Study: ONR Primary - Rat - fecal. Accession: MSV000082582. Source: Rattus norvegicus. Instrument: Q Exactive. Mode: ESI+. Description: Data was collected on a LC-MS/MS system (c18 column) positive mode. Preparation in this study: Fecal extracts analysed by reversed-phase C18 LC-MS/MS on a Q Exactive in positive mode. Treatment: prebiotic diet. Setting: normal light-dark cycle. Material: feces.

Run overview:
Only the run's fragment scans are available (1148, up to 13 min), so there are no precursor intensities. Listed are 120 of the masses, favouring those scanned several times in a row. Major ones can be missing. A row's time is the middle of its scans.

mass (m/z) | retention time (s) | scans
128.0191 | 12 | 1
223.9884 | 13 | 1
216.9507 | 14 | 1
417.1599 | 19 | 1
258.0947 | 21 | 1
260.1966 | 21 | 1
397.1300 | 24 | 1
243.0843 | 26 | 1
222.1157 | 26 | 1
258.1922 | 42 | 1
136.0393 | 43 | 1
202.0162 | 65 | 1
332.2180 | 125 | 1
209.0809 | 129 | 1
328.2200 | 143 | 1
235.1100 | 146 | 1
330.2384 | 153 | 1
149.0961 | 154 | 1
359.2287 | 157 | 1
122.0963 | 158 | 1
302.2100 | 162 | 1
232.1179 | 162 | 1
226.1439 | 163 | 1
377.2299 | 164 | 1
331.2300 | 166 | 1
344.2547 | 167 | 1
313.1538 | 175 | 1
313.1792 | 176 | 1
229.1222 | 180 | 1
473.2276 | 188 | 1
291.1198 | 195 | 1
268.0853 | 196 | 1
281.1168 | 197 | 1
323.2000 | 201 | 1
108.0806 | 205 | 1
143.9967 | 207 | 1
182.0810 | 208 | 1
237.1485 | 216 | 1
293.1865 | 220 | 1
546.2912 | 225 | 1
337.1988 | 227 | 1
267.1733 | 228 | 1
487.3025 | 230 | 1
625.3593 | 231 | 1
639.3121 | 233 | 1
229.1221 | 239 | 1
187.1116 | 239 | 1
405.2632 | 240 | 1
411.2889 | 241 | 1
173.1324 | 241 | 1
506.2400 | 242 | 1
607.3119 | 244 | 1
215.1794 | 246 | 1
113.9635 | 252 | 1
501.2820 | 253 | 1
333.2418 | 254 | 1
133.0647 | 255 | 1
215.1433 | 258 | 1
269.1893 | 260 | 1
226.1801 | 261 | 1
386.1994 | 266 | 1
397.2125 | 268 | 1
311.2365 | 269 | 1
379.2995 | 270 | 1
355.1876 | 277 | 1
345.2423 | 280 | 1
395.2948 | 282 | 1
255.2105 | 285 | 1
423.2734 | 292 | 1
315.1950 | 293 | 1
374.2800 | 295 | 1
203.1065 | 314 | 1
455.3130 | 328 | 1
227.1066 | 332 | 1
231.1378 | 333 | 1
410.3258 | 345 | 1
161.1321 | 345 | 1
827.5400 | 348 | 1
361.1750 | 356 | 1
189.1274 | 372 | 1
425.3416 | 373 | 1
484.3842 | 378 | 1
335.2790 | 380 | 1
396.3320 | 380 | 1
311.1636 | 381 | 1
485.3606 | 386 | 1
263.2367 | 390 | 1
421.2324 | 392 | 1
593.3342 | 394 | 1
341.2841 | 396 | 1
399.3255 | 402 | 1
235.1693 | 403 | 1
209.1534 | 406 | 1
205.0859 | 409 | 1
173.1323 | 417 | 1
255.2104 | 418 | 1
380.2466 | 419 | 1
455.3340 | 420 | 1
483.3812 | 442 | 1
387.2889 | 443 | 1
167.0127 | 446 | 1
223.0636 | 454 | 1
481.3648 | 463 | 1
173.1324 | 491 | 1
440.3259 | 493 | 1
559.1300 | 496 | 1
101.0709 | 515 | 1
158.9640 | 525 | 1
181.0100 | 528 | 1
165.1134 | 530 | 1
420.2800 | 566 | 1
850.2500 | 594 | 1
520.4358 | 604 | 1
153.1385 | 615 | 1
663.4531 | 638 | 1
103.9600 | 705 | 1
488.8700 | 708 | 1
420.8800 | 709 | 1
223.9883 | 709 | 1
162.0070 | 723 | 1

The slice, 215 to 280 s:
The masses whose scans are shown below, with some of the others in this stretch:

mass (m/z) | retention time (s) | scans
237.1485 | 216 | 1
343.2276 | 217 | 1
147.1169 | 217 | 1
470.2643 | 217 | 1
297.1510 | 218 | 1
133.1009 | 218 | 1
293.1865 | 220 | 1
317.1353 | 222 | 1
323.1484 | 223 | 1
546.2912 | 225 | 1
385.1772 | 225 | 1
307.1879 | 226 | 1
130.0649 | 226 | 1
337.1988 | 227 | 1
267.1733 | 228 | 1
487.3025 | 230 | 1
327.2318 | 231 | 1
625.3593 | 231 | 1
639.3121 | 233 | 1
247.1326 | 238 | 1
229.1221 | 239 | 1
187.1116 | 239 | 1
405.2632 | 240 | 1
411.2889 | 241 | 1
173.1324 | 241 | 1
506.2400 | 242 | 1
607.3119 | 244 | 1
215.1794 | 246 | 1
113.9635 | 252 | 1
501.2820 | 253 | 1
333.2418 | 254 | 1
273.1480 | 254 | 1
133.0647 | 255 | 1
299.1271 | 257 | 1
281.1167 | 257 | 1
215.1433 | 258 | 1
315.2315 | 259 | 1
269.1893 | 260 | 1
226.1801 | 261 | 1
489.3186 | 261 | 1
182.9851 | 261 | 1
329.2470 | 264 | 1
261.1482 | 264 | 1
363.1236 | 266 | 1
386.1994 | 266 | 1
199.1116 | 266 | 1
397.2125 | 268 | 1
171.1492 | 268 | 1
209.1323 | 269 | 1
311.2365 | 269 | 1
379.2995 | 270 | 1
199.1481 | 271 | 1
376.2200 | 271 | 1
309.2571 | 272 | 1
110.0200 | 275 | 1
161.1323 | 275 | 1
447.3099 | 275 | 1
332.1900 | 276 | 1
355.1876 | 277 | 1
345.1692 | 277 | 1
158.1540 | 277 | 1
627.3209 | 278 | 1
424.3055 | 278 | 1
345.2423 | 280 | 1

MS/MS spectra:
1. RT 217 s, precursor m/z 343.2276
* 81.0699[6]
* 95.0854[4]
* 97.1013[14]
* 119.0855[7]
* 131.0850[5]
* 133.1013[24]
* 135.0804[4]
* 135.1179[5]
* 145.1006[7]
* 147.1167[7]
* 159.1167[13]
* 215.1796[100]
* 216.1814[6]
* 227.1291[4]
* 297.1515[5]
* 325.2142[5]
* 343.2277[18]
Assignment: Best ion formula, uncertain: C22H31O3+. Estimated probability 0.85.
Peak assignments:
81.0699 C6H9+
95.0854 C7H11+
97.1013 C7H13+
119.0855 C9H11+
131.0850 C10H11+
133.1013 C10H13+
135.0804 C9H11O+
135.1179 C10H15+
145.1006 C11H13+
147.1167 C11H15+
159.1167 C12H15+
215.1796 C16H23+
343.2277 C22H31O3+ precursor

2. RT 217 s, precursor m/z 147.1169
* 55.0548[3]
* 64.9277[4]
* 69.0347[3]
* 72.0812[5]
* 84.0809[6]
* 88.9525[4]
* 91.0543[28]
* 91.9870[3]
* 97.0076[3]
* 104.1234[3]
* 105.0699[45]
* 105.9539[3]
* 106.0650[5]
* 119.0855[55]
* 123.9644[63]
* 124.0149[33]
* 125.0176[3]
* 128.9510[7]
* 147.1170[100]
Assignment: Best ion formula, uncertain: C11H15+. Estimated probability 0.89.
Peak assignments:
55.0548 C4H7+ (C7H8 lost)
91.0543 C7H7+ (C4H8 lost)
105.0699 C8H9+ (C3H6 lost)
119.0855 C9H11+ (C2H4 lost)
147.1170 C11H15+ precursor

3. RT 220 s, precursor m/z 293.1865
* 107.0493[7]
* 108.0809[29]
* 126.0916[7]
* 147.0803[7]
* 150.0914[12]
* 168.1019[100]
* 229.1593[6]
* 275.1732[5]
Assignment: Best ion formula, uncertain: C16H25N2O3+. A better scan would help confirm this. Estimated probability 0.89.
Peak assignments:
107.0493 C7H7O+
108.0809 C7H10N+
126.0916 C7H12NO+
147.0803 C10H11O+
150.0914 C9H12NO+
168.1019 C9H14NO2+

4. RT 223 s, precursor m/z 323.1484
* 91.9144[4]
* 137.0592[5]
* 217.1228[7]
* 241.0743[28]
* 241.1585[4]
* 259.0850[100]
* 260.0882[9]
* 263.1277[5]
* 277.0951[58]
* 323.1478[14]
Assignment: Composition C17H23O6+; not identified further. A better scan would help confirm this. Much of the strong signal is not assigned to this ion.

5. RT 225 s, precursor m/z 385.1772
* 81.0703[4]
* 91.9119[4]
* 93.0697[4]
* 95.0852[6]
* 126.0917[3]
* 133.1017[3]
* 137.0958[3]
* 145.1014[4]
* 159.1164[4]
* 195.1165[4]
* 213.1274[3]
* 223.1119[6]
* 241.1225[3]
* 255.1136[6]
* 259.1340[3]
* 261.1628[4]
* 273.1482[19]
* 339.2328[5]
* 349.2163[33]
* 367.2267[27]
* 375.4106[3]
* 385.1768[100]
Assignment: Best ion formula, uncertain: C21H30KO4+. Another ion of the same compound would help confirm this.

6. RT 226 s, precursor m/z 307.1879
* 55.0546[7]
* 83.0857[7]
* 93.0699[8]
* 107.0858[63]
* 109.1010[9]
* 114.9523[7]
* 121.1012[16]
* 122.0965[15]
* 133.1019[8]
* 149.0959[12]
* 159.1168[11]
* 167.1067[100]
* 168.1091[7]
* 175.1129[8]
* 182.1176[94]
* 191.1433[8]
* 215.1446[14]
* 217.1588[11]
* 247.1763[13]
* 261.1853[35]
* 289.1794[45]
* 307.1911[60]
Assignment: Best ion formula, uncertain: C18H27O4+. Estimated probability 0.80.
Peak assignments:
55.0546 C4H7+
83.0857 C6H11+
93.0699 C7H9+
107.0858 C8H11+
109.1010 C8H13+
121.1012 C9H13+
133.1019 C10H13+
149.0959 C10H13O+
159.1168 C12H15+
167.1067 C10H15O2+
191.1433 C13H19O+
217.1588 C15H21O+ (C3H6O3 lost)
261.1853 C17H25O2+ (CH2O2 lost)
289.1794 C18H25O3+ (H2O lost)
307.1911 C18H27O4+ precursor

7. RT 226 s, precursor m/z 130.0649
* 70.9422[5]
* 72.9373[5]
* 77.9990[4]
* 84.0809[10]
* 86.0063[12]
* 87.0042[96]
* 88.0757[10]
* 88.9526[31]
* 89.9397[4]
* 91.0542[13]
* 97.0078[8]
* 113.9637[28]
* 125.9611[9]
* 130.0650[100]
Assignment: Best ion formula, uncertain: C9H8N+. Another ion of the same compound would help confirm this. Much of the strong signal is not assigned to this ion.

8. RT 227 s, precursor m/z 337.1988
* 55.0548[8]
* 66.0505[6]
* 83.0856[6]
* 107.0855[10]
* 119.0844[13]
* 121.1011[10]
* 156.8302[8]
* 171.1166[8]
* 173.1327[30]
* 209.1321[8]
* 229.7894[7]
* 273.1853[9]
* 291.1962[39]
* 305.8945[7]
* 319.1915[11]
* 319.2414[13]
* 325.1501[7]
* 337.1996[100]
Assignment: Small ions: 173.1327 C13H17+, 171.1166 C13H15+, 121.1011 C9H13+, 107.0855 C8H11+, 83.0856 C6H11+, 55.0548 C4H7+. Formula: undetermined. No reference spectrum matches.

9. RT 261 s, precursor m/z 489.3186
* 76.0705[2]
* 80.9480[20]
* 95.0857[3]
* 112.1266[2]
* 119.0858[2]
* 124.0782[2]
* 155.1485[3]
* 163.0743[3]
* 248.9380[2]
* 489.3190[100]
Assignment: Composition C27H46NaO6+; not identified further. A better scan would help confirm this.

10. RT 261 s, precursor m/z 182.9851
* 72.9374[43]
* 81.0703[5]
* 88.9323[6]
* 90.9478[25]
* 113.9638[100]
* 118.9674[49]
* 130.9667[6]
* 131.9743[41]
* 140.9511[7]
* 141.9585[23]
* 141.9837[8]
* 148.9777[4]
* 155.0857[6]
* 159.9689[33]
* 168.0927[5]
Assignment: Reads as inorganic or metal-containing ion. Estimated probability 0.80.

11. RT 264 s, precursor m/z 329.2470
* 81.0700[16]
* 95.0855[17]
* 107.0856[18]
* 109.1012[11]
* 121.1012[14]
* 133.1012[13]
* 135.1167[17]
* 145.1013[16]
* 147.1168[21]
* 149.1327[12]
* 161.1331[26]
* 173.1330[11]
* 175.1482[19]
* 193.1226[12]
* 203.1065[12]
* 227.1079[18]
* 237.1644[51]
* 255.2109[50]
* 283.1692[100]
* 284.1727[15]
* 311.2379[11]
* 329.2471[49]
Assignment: Mass differences fit H2O to 311.2379. Small ions: 173.1330 C13H17+, 161.1331 C12H17+, 149.1327 C11H17+, 147.1168 C11H15+, 145.1013 C11H13+, 135.1167 C10H15+, 133.1012 C10H13+, 121.1012 C9H13+, 109.1012 C8H13+, 107.0856 C8H11+, 95.0855 C7H11+, 81.0700 C6H9+. Formula: undetermined. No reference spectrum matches.

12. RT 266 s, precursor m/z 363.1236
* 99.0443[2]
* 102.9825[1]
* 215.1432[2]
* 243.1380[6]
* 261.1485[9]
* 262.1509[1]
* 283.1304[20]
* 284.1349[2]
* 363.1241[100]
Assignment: C17H24NaO5S+; most likely C17H24O5S as [M+Na]+. No structure assigned. Another ion of the same compound would help confirm this. Estimated probability 0.89.
Peak assignments:
99.0443 C5H7O2+
102.9825 CH4NaO2S+
215.1432 C15H19O+
261.1485 C16H21O3+
283.1304 C16H20NaO3+ (CH4O2S lost)
363.1241 C17H24NaO5S+ precursor

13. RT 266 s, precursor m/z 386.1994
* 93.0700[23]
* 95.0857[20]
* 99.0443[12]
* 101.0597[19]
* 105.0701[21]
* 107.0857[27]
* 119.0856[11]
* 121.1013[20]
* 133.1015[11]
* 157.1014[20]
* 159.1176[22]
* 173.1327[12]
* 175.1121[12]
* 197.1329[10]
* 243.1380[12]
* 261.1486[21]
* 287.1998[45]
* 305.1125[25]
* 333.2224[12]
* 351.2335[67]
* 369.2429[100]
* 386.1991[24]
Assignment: Small ions: 173.1327 C13H17+, 159.1176 C12H15+, 157.1014 C12H13+, 133.1015 C10H13+, 121.1013 C9H13+, 119.0856 C9H11+, 107.0857 C8H11+, 105.0701 C8H9+, 101.0597 C5H9O2+, 99.0443 C5H7O2+, 95.0857 C7H11+, 93.0700 C7H9+. Formula: undetermined. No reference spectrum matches.

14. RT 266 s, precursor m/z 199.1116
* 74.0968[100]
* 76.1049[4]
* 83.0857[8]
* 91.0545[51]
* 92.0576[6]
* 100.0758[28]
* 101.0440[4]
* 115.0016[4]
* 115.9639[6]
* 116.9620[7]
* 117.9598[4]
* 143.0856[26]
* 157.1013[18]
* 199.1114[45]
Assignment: Composition C14H15O+; not identified further. A better scan would help confirm this.

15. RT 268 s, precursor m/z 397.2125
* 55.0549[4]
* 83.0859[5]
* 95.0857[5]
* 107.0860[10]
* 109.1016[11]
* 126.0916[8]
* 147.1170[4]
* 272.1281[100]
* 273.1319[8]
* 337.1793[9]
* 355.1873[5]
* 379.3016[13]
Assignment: Composition C23H29N2O4+; not identified further. A better scan would help confirm this. Estimated probability 0.93.
Peak assignments:
55.0549 C4H7+
83.0859 C6H11+
95.0857 C7H11+
107.0860 C8H11+
109.1016 C8H13+
126.0916 C7H12NO+
147.1170 C11H15+
272.1281 C16H18NO3+
337.1793 C22H25O3+ (CH4N2O lost)

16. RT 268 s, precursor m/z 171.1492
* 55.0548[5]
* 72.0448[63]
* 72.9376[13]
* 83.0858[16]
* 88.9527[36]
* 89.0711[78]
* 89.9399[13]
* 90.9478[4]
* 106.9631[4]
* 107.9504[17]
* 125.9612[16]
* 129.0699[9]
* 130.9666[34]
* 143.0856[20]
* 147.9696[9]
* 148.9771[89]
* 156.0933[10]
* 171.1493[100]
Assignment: Composition C9H19N2O+; not identified further.

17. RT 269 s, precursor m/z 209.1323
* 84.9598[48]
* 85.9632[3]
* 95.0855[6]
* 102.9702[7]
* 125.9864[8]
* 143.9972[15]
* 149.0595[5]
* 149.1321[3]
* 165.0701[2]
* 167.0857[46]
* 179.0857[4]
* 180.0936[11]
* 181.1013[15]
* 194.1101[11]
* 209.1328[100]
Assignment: Best ion formula, uncertain: C16H17+. Estimated probability 0.70.
Peak assignments:
95.0855 C7H11+
165.0701 C13H9+ (C3H8 lost)
167.0857 C13H11+ (C3H6 lost)
179.0857 C14H11+ (C2H6 lost)
180.0936 C14H12+•
181.1013 C14H13+ (C2H4 lost)
194.1101 C15H14+•
209.1328 C16H17+ precursor

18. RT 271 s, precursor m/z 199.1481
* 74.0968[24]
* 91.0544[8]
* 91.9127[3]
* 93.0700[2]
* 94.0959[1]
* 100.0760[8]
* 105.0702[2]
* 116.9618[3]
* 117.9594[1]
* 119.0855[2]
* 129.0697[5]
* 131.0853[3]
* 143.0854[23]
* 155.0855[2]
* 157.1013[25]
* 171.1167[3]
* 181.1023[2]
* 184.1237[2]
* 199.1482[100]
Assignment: Best ion formula, uncertain: C15H19+. Estimated probability 0.64.
Peak assignments:
91.0544 C7H7+
93.0700 C7H9+
105.0702 C8H9+ (C7H10 lost)
119.0855 C9H11+ (C6H8 lost)
129.0697 C10H9+ (C5H10 lost)
131.0853 C10H11+ (C5H8 lost)
143.0854 C11H11+ (C4H8 lost)
155.0855 C12H11+ (C3H8 lost)
157.1013 C12H13+ (C3H6 lost)
171.1167 C13H15+ (C2H4 lost)
199.1482 C15H19+ precursor

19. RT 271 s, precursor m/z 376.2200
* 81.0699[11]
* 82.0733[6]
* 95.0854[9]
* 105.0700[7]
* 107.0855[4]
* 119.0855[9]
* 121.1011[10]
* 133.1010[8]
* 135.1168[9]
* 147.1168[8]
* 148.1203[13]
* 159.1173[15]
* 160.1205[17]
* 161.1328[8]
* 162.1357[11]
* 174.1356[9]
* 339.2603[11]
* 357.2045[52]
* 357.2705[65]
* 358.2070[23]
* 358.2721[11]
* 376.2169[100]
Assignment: Small ions: 161.1328 C12H17+, 159.1173 C12H15+, 147.1168 C11H15+, 135.1168 C10H15+, 133.1010 C10H13+, 121.1011 C9H13+, 119.0855 C9H11+, 107.0855 C8H11+, 105.0700 C8H9+, 95.0854 C7H11+, 81.0699 C6H9+. Formula: undetermined. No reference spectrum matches.

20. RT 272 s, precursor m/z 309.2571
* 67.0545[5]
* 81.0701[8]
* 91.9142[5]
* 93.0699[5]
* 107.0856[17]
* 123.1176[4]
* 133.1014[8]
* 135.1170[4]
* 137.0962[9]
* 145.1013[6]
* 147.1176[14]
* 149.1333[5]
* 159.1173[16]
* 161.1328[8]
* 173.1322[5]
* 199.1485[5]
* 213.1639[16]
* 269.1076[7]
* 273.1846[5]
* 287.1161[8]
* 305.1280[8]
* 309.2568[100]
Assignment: Best ion formula, uncertain: C23H33+. Estimated probability 0.56.
Peak assignments:
67.0545 C5H7+
81.0701 C6H9+
93.0699 C7H9+
107.0856 C8H11+
123.1176 C9H15+
133.1014 C10H13+
135.1170 C10H15+
145.1013 C11H13+
147.1176 C11H15+
149.1333 C11H17+
159.1173 C12H15+
161.1328 C12H17+
173.1322 C13H17+
199.1485 C15H19+
213.1639 C16H21+ (C7H12 lost)
309.2568 C23H33+ precursor

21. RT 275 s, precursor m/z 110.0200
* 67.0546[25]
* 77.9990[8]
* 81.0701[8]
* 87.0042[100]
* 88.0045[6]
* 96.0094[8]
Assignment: Formula: undetermined. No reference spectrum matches.

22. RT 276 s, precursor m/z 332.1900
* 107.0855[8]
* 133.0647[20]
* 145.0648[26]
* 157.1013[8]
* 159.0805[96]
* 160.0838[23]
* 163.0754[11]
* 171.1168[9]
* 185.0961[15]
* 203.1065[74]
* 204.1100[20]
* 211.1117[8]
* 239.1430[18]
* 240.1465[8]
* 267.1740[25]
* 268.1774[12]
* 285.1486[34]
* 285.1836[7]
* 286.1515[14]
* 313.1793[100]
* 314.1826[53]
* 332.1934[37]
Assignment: Probably not a sample metabolite as such: calcium adduct ion, CaC18H30NO2+. Estimated probability 0.54.

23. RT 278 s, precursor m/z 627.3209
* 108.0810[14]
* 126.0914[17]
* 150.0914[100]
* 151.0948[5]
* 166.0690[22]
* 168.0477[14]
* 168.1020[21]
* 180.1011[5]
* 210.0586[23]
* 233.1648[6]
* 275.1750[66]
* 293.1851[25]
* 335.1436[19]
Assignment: Best ion formula, uncertain: C33H47N4O6S+. Estimated probability 0.81.
Peak assignments:
108.0810 C7H10N+
126.0914 C7H12NO+
150.0914 C9H12NO+
166.0690 C9H12NS+
168.0477 C8H10NOS+
168.1020 C9H14NO2+
180.1011 C10H14NO2+
210.0586 C10H12NO2S+
233.1648 C14H21N2O+
275.1750 C16H23N2O2+
293.1851 C16H25N2O3+

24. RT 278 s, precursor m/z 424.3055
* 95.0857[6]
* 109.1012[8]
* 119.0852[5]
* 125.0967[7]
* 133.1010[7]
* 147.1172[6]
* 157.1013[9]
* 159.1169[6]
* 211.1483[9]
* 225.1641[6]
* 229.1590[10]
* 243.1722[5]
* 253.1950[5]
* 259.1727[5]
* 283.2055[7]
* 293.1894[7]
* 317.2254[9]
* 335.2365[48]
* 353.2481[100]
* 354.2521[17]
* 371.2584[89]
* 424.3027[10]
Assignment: Likely 3-Dehydrocholic acid, CC(CCC(=O)O)C1CCC2C3C(O)CC4CC(=O)CCC4(C)C3CC(O)C12C or a close isomer (C24H38O5, [M+NH4]+). Estimated probability 0.85. Class: Steroids and steroid derivatives.
Peak assignments:
95.0857 C7H11+
109.1012 C8H13+
119.0852 C9H11+
125.0967 C8H13O+
133.1010 C10H13+
147.1172 C11H15+
157.1013 C12H13+
159.1169 C12H15+
211.1483 C16H19+
225.1641 C17H21+
229.1590 C16H21O+
293.1894 C21H25O+
335.2365 C24H31O+
353.2481 C24H33O2+
371.2584 C24H35O3+ (2 H2O + NH3 lost)
424.3027 C24H42NO5+ precursor
Ranked candidates for C24H38O5 [M+NH4]+:
3-Dehydrocholic acid, CC(CCC(=O)O)C1CCC2C3C(O)CC4CC(=O)CCC4(C)C3CC(O)C12C: 0.38
something else: 0.62

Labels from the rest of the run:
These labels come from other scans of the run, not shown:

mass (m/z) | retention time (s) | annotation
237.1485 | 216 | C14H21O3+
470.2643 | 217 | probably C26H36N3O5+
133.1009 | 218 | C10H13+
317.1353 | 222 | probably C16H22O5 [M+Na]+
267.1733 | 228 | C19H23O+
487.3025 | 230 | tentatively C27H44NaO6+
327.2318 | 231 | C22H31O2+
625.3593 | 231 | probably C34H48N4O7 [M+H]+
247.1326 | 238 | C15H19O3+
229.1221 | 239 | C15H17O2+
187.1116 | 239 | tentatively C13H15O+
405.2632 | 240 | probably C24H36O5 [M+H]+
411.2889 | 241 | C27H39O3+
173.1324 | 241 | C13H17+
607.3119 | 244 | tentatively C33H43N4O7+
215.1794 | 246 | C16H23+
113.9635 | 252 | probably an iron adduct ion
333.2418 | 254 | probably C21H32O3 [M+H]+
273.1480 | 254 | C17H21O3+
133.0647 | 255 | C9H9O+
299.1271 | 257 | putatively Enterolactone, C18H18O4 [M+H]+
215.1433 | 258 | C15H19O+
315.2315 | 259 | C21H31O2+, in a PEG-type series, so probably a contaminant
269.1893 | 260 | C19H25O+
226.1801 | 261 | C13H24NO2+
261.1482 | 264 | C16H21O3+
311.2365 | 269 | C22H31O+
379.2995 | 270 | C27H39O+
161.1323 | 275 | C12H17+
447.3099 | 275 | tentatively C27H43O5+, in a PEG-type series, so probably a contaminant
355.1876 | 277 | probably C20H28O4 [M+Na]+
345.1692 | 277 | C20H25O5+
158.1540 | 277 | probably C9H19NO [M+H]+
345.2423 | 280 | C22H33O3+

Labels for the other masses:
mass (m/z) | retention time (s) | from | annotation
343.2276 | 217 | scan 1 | tentatively C22H31O3+
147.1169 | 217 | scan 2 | tentatively C11H15+
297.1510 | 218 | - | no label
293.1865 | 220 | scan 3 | tentatively C16H25N2O3+
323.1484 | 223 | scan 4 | probably C17H23O6+ (the spectrum may be mixed)
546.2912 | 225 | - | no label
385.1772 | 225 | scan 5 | tentatively C21H30KO4+
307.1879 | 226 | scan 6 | tentatively C18H27O4+
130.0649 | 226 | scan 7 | tentatively C9H8N+ (the spectrum may be mixed)
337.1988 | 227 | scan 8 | no label
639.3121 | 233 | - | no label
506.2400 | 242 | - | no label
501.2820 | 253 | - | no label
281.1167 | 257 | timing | probably [M+H-H2O]+ of the molecule that gives 299.1271 (putatively Enterolactone)
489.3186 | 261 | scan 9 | probably C27H46NaO6+
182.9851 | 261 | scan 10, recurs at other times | probably an inorganic or metal-containing ion (perhaps background, or a peak's tail)
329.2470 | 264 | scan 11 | no label
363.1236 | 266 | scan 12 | probably C17H24O5S [M+Na]+
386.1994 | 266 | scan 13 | no label
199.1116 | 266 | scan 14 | probably C14H15O+
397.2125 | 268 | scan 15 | probably C23H29N2O4+
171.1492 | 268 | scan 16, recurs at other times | probably C9H19N2O+ (perhaps background, or a peak's tail)
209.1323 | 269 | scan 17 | tentatively C16H17+
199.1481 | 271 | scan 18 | tentatively C15H19+
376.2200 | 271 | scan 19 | no label
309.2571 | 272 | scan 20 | tentatively C23H33+
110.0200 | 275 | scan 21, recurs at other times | no label (perhaps background, or a peak's tail)
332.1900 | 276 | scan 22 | probably a calcium adduct ion
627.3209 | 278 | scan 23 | tentatively C33H47N4O6S+
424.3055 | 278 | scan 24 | likely 3-Dehydrocholic acid or an isomer, C24H38O5 [M+NH4]+

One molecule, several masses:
- At 257 s, 2 masses probably come from one molecule, putatively Enterolactone (C18H18O4): 299.1271 [M+H]+ and 281.1167 [M+H-H2O]+.